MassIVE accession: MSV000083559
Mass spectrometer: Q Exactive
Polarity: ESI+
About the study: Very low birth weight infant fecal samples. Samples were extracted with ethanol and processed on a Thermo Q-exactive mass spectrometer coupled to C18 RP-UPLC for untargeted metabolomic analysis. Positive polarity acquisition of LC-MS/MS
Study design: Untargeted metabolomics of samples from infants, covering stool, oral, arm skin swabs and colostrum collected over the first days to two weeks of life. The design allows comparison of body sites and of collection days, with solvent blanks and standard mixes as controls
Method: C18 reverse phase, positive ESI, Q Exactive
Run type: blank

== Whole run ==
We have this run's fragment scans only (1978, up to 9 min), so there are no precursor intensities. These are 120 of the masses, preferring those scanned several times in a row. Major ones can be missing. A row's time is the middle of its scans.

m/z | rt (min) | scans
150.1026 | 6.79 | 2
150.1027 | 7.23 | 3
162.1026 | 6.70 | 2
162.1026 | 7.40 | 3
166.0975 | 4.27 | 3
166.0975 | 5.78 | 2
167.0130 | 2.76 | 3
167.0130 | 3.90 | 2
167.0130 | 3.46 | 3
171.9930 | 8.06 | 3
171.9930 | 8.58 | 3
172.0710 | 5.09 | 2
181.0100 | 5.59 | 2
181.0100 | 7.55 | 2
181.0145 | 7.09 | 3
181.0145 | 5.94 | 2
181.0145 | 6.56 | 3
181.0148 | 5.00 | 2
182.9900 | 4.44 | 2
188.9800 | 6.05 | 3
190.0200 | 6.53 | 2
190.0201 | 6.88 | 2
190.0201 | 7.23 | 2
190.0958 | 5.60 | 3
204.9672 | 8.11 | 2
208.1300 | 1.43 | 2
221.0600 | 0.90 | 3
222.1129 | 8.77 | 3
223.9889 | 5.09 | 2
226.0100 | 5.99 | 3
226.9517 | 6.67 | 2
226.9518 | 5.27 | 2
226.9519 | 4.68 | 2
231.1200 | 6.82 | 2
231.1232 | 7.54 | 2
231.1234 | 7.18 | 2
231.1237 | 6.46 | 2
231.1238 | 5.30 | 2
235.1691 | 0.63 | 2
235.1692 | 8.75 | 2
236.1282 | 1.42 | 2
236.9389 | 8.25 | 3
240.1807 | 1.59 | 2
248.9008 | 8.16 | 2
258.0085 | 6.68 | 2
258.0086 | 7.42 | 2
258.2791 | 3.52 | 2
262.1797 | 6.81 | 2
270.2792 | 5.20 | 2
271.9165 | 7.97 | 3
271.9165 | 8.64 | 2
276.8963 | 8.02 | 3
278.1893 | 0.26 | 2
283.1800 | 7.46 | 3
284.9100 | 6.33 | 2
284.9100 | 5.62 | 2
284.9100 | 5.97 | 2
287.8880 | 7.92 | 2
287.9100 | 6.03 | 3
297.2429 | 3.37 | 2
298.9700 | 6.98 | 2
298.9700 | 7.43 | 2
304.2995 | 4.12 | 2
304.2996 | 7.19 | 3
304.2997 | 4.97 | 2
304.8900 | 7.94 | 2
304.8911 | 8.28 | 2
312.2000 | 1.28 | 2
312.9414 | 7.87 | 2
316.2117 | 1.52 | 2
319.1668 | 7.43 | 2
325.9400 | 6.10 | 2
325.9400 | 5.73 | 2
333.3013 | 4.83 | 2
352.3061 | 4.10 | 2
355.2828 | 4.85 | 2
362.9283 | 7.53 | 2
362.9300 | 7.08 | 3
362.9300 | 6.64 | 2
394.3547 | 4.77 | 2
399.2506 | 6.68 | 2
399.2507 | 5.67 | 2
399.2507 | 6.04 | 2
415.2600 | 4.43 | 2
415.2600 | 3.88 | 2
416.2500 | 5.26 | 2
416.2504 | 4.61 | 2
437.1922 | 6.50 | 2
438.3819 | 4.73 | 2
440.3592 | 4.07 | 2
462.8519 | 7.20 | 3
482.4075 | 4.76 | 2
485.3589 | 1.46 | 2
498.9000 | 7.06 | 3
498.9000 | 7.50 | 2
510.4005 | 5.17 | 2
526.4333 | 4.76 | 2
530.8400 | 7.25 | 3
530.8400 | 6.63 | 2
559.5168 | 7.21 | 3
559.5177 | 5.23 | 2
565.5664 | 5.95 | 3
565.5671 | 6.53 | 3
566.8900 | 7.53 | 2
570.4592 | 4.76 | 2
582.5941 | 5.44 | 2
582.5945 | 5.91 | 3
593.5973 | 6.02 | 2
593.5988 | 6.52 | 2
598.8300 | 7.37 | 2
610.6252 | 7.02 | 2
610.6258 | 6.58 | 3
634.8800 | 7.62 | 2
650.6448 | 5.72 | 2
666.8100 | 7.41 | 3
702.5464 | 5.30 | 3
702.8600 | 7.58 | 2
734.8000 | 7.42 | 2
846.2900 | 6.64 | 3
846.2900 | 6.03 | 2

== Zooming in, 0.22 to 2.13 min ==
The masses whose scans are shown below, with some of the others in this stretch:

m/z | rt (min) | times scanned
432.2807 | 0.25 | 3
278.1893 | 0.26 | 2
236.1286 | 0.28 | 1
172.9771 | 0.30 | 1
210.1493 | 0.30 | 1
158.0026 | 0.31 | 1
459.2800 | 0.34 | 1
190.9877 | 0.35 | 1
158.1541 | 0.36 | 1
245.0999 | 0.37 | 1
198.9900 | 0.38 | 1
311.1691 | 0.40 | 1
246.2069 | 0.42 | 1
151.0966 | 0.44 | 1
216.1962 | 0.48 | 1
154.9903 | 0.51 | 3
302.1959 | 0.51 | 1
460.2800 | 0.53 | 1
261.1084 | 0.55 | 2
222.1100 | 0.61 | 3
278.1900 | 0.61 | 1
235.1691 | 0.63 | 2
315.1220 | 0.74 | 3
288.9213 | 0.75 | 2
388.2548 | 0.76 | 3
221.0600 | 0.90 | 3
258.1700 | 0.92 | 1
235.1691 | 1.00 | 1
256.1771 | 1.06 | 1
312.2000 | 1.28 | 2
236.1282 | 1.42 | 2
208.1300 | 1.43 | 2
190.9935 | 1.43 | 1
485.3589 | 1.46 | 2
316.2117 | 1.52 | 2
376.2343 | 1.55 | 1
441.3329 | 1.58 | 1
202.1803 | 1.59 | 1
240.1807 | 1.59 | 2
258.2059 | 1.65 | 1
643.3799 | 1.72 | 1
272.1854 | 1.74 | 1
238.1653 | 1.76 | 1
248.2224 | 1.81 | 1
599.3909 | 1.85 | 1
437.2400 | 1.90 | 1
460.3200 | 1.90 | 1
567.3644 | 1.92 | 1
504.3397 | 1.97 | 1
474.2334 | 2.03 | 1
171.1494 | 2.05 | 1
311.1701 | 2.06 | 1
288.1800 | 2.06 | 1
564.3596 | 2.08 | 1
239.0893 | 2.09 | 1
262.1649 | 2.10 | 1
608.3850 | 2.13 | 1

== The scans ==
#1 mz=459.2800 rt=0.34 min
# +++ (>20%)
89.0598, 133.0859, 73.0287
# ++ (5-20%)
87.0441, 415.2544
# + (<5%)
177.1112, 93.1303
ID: Likely decaethylene glycol, OCCOCCOCCOCCOCCOCCOCCOCCOCCOCCO (C20H42O11, [M+H]+). (p = 0.77).
Structure candidates for C20H42O11 [M+H]+, most likely first:
decaethylene glycol, OCCOCCOCCOCCOCCOCCOCCOCCOCCOCCO: 0.77
something else: 0.23
Peak formulas, by exact mass:
m/z 415.2544 C18H39O10+ (C2H4O lost)
m/z 177.1112 C8H17O4+ (*CCOCCOCCOCCO)
m/z 89.0598 C4H9O2+ (*CCOCCO)
m/z 87.0441 C4H7O2+
m/z 73.0287 C3H5O2+

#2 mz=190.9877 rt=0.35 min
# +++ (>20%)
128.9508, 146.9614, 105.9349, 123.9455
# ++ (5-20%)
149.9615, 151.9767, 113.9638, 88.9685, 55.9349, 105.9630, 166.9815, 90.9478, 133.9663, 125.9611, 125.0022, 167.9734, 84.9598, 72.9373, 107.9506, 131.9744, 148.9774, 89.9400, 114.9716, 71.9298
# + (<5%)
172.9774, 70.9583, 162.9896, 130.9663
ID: Likely inorganic or metal-containing ion. (p = 0.80)

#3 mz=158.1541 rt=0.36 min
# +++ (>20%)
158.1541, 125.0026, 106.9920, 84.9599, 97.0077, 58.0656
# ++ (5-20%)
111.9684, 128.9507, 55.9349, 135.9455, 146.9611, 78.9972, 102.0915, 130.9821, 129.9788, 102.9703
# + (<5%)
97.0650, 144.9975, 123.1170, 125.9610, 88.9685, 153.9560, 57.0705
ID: Tentative composition C9H20NO+. Much of the strong signal is not assigned to this ion.

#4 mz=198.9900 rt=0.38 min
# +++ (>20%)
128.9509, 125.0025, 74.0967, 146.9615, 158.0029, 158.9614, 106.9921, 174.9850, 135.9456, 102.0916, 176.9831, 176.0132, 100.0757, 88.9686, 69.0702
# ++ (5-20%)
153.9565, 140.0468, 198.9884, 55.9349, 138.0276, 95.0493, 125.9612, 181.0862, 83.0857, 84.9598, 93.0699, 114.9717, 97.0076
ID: Likely iron adduct ion: FeC3H11O6+. (p = 0.94)

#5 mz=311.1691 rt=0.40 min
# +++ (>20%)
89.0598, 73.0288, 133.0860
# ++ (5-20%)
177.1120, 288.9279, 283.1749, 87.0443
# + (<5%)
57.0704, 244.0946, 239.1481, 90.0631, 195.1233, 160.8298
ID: Tentatively O=COCCOCCOCCOCCOCCOCCO or a related isomer (C13H26O8, [M+H]+). (p = 0.52). Likely class: Carboxylic acids and derivatives.
Structure candidates for C13H26O8 [M+H]+, most likely first:
O=COCCOCCOCCOCCOCCOCCO: 0.41
O=C(O)CCOCCOCCOCCOCCOCCO: 0.03
something else: 0.56
Peak formulas, by exact mass:
m/z 283.1749 C12H27O7+ (CO lost)
m/z 177.1120 C8H17O4+
m/z 89.0598 C4H9O2+
m/z 87.0443 C4H7O2+
m/z 73.0288 C3H5O2+
m/z 57.0704 C4H9+

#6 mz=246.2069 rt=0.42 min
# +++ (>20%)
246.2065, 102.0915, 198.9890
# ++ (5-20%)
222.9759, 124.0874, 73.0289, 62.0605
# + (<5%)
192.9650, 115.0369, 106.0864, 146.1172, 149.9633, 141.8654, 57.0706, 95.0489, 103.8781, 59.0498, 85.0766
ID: Ion C13H28NO3+, likely [M+H]+ of C13H27NO3; structure open. (p = 0.71).
Peak formulas, by exact mass:
m/z 246.2065 precursor
m/z 146.1172 C7H16NO2+
m/z 106.0864 C4H12NO2+
m/z 102.0915 C5H12NO+
m/z 95.0489 C6H7O+
m/z 73.0289 C3H5O2+
m/z 62.0605 C2H8NO+
m/z 59.0498 C3H7O+
m/z 57.0706 C4H9+

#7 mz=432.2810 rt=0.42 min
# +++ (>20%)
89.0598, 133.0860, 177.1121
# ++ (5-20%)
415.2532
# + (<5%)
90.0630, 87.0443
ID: Likely Nonaethylene glycol, OCCOCCOCCOCCOCCOCCOCCOCCOCCO (C18H38O10, [M+NH4]+). (p = 0.87).
Structure candidates for C18H38O10 [M+NH4]+, most likely first:
Nonaethylene glycol, OCCOCCOCCOCCOCCOCCOCCOCCOCCO: 0.87
something else: 0.13
Peak formulas, by exact mass:
m/z 415.2532 C18H39O10+ (NH3 lost)
m/z 177.1121 C8H17O4+ (*CCOCCOCCOCCO)
m/z 89.0598 C4H9O2+ (*CCOCCO)

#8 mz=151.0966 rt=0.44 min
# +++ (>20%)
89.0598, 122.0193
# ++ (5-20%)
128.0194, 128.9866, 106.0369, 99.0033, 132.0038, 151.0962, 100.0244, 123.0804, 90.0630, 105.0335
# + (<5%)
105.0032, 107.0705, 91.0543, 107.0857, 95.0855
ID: Likely Triethylene glycol, OCCOCCOCCO (C6H14O4, [M+H]+). (p = 0.71).
Structure candidates for C6H14O4 [M+H]+, most likely first:
Triethylene glycol, OCCOCCOCCO: 0.71
something else: 0.29
Peak formulas, by exact mass:
m/z 151.0962 precursor
m/z 89.0598 C4H9O2+ (*CCOCCO)

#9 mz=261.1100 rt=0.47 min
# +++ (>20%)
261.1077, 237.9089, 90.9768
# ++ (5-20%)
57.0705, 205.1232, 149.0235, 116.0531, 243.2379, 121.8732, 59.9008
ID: Likely inorganic or metal-containing ion. This scan alone may not settle the call. (p = 0.73)

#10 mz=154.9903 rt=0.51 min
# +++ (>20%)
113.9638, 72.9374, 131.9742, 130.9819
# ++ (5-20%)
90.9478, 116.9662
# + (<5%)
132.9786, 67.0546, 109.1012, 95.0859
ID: Likely inorganic or metal-containing ion. (p = 0.80)

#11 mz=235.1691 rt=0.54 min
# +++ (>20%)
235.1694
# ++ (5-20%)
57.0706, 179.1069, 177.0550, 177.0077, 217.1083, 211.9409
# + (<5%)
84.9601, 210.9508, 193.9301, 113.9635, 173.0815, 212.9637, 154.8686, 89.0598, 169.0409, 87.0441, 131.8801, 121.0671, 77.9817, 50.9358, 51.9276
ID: Ion C15H23O2+, likely [M+H]+ of C15H22O2; structure open.

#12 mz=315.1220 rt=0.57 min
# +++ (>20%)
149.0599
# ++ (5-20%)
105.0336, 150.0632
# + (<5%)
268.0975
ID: Likely Diethylene glycol dibenzoate, O=C(OCCOCCOC(=O)c1ccccc1)c1ccccc1 (C18H18O5, [M+H]+). (p = 0.84).
Structure candidates for C18H18O5 [M+H]+, most likely first:
Diethylene glycol dibenzoate, O=C(OCCOCCOC(=O)c1ccccc1)c1ccccc1: 0.84
something else: 0.16
Peak formulas, by exact mass:
m/z 149.0599 C9H9O2+ (*CCOC(=O)c1ccccc1)
m/z 105.0336 C7H5O+ benzoyl

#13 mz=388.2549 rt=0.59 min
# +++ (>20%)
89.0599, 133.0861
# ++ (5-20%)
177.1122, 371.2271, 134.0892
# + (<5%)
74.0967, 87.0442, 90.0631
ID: Likely Octaethylene glycol, OCCOCCOCCOCCOCCOCCOCCOCCO (C16H34O9, [M+NH4]+). (p = 0.90).
Structure candidates for C16H34O9 [M+NH4]+, most likely first:
Octaethylene glycol, OCCOCCOCCOCCOCCOCCOCCOCCO: 0.90
something else: 0.10
Peak formulas, by exact mass:
m/z 371.2271 C16H35O9+ (NH3 lost)
m/z 177.1122 C8H17O4+ (*CCOCCOCCOCCO)
m/z 89.0599 C4H9O2+ (*CCOCCO)
m/z 87.0442 C4H7O2+

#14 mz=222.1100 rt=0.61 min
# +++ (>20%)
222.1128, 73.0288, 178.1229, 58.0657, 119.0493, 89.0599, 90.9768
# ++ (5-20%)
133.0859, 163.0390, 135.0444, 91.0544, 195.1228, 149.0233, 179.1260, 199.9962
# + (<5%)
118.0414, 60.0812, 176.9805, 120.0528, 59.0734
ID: Ion C12H16NO3+, likely [M+H]+ of C12H15NO3; structure open. (p = 0.88).
Peak formulas, by exact mass:
m/z 222.1128 precursor
m/z 178.1229 C11H16NO+ (CO2 lost)
m/z 163.0390 C9H7O3+ (C3H9N lost)
m/z 149.0233 C8H5O3+ (C4H11N lost)
m/z 135.0444 C8H7O2+ (C4H9NO lost)
m/z 119.0493 C8H7O+
m/z 91.0544 C7H7+
m/z 73.0288 C3H5O2+
m/z 60.0812 C3H10N+
m/z 58.0657 C3H8N+

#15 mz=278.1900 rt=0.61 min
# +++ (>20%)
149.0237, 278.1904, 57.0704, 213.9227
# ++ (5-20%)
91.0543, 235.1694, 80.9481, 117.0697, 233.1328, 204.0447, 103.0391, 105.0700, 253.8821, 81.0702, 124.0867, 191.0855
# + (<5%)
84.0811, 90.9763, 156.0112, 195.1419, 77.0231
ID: The ion is C20H24N+. Much of the strong signal is not assigned to this ion.

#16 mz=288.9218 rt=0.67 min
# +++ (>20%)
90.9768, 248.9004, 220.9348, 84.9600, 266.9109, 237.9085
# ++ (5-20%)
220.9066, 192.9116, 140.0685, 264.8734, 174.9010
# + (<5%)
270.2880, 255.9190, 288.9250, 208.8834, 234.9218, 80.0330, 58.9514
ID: Likely inorganic or metal-containing ion. (p = 0.80)

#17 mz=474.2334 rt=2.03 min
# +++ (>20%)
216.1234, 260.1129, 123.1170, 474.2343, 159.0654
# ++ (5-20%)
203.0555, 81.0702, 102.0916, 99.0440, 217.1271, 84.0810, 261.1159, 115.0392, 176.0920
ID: Tentative composition C22H36NO10+. (p = 0.70).
Peak formulas, by exact mass:
m/z 474.2343 precursor
m/z 260.1129 C11H18NO6+
m/z 216.1234 C10H18NO4+
m/z 203.0555 C8H11O6+
m/z 176.0920 C7H14NO4+
m/z 159.0654 C7H11O4+
m/z 123.1170 C9H15+
m/z 115.0392 C5H7O3+
m/z 102.0916 C5H12NO+
m/z 99.0440 C5H7O2+
m/z 84.0810 C5H10N+
m/z 81.0702 C6H9+

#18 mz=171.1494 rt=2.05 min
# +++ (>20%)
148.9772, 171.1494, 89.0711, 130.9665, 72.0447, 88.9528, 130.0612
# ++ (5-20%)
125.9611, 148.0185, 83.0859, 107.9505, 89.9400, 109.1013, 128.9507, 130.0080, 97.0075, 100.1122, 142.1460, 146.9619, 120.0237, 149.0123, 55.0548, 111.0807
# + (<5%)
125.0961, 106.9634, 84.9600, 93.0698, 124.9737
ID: Tentative composition C9H19N2O+. Much of the strong signal is not assigned to this ion.

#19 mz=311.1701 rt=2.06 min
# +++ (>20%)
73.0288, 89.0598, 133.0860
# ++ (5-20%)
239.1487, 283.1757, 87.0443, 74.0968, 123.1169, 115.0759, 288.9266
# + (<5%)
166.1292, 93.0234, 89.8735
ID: Tentatively O=COCCOCCOCCOCCOCCOCCO or a related isomer (C13H26O8, [M+H]+). (p = 0.52).
Structure candidates for C13H26O8 [M+H]+, most likely first:
O=COCCOCCOCCOCCOCCOCCO: 0.41
O=C(O)CCOCCOCCOCCOCCOCCO: 0.03
something else: 0.56
Peak formulas, by exact mass:
m/z 283.1757 C12H27O7+ (CO lost)
m/z 239.1487 C10H23O6+ (C3H4O2 lost)
m/z 123.1169 C9H15+
m/z 115.0759 C6H11O2+
m/z 89.0598 C4H9O2+
m/z 87.0443 C4H7O2+
m/z 73.0288 C3H5O2+

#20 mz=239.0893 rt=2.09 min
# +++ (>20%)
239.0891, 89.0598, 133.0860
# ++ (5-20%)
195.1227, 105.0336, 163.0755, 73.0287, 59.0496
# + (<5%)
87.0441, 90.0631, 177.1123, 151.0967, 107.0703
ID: Small ions: 89.0598 C4H9O2+, 73.0287 C3H5O2+, 59.0496 C3H7O+. Often a marker: 89.0598 (polyethylene glycol unit); isomers are possible.

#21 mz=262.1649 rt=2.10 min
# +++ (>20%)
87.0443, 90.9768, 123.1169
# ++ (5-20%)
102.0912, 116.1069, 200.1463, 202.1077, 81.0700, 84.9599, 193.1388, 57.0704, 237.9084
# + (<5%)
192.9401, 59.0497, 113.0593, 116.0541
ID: Tentative composition C12H24NO5+. This scan alone may not settle the call. (p = 0.79).
Peak formulas, by exact mass:
m/z 202.1077 C9H16NO4+ (C3H8O lost)
m/z 123.1169 C9H15+
m/z 116.1069 C6H14NO+
m/z 102.0912 C5H12NO+
m/z 87.0443 C4H7O2+
m/z 81.0700 C6H9+
m/z 57.0704 C4H9+

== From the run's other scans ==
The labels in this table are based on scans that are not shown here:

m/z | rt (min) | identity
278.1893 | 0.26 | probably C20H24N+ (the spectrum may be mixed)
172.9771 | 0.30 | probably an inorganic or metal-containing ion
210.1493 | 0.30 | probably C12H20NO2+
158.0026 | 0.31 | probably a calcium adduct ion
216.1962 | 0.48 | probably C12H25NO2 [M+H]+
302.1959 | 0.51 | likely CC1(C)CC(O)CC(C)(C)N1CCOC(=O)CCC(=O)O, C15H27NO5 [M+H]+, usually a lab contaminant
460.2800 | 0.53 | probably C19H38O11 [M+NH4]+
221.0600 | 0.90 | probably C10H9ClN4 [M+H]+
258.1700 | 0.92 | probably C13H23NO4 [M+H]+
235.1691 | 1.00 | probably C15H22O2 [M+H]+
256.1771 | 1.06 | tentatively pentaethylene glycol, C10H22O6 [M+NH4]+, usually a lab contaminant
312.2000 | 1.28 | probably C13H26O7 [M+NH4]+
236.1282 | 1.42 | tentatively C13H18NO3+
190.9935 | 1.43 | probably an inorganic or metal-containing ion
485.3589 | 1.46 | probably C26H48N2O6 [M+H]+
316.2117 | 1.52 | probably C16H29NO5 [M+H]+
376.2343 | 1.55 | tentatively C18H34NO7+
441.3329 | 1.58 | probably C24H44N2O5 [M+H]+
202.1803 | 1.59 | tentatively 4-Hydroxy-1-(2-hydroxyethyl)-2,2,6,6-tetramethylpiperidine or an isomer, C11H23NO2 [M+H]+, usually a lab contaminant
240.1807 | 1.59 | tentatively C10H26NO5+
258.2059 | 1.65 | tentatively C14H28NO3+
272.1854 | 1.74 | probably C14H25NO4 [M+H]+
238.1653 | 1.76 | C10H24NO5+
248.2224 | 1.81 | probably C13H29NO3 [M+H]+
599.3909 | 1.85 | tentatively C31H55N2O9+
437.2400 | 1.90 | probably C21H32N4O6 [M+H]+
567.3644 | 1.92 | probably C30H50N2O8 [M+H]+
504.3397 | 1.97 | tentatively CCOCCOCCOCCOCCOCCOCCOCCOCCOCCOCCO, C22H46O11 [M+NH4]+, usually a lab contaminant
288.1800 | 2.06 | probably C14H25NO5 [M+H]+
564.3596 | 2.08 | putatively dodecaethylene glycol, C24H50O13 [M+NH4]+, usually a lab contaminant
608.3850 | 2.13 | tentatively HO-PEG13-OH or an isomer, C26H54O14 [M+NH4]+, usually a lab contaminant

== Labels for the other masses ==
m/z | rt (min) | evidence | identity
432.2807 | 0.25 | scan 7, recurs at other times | likely Nonaethylene glycol, C18H38O10 [M+NH4]+, usually a lab contaminant (perhaps background, or a peak's tail)
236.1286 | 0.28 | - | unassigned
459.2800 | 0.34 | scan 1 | likely decaethylene glycol, C20H42O11 [M+H]+, usually a lab contaminant
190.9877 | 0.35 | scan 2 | probably an inorganic or metal-containing ion
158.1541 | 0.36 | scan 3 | tentatively C9H20NO+ (the spectrum may be mixed)
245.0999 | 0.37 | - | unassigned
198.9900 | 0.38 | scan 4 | probably an iron adduct ion
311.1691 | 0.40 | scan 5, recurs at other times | tentatively O=COCCOCCOCCOCCOCCOCCO or an isomer, C13H26O8 [M+H]+, usually a lab contaminant (perhaps background, or a peak's tail)
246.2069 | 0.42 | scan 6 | probably C13H27NO3 [M+H]+
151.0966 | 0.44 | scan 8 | likely Triethylene glycol, C6H14O4 [M+H]+, usually a lab contaminant
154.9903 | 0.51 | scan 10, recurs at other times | probably an inorganic or metal-containing ion (perhaps background, or a peak's tail)
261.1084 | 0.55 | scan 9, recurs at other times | probably an inorganic or metal-containing ion (perhaps background, or a peak's tail)
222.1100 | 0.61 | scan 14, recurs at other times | probably C12H15NO3 [M+H]+ (perhaps background, or a peak's tail)
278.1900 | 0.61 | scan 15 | probably C20H24N+ (the spectrum may be mixed)
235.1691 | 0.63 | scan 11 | probably C15H22O2 [M+H]+
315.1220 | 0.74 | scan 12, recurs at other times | likely Diethylene glycol dibenzoate, C18H18O5 [M+H]+, usually a lab contaminant (perhaps background, or a peak's tail)
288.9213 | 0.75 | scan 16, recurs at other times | probably an inorganic or metal-containing ion (perhaps background, or a peak's tail)
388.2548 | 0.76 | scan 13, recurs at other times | likely Octaethylene glycol, C16H34O9 [M+NH4]+, usually a lab contaminant (perhaps background, or a peak's tail)
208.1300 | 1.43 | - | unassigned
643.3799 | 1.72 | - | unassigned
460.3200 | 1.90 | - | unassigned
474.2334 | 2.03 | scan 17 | tentatively C22H36NO10+
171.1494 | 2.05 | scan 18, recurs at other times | tentatively C9H19N2O+ (the spectrum may be mixed) (perhaps background, or a peak's tail)
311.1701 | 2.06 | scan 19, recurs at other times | tentatively O=COCCOCCOCCOCCOCCOCCO or an isomer, C13H26O8 [M+H]+, usually a lab contaminant (perhaps background, or a peak's tail)
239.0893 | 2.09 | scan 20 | unassigned
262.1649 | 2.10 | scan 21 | tentatively C12H24NO5+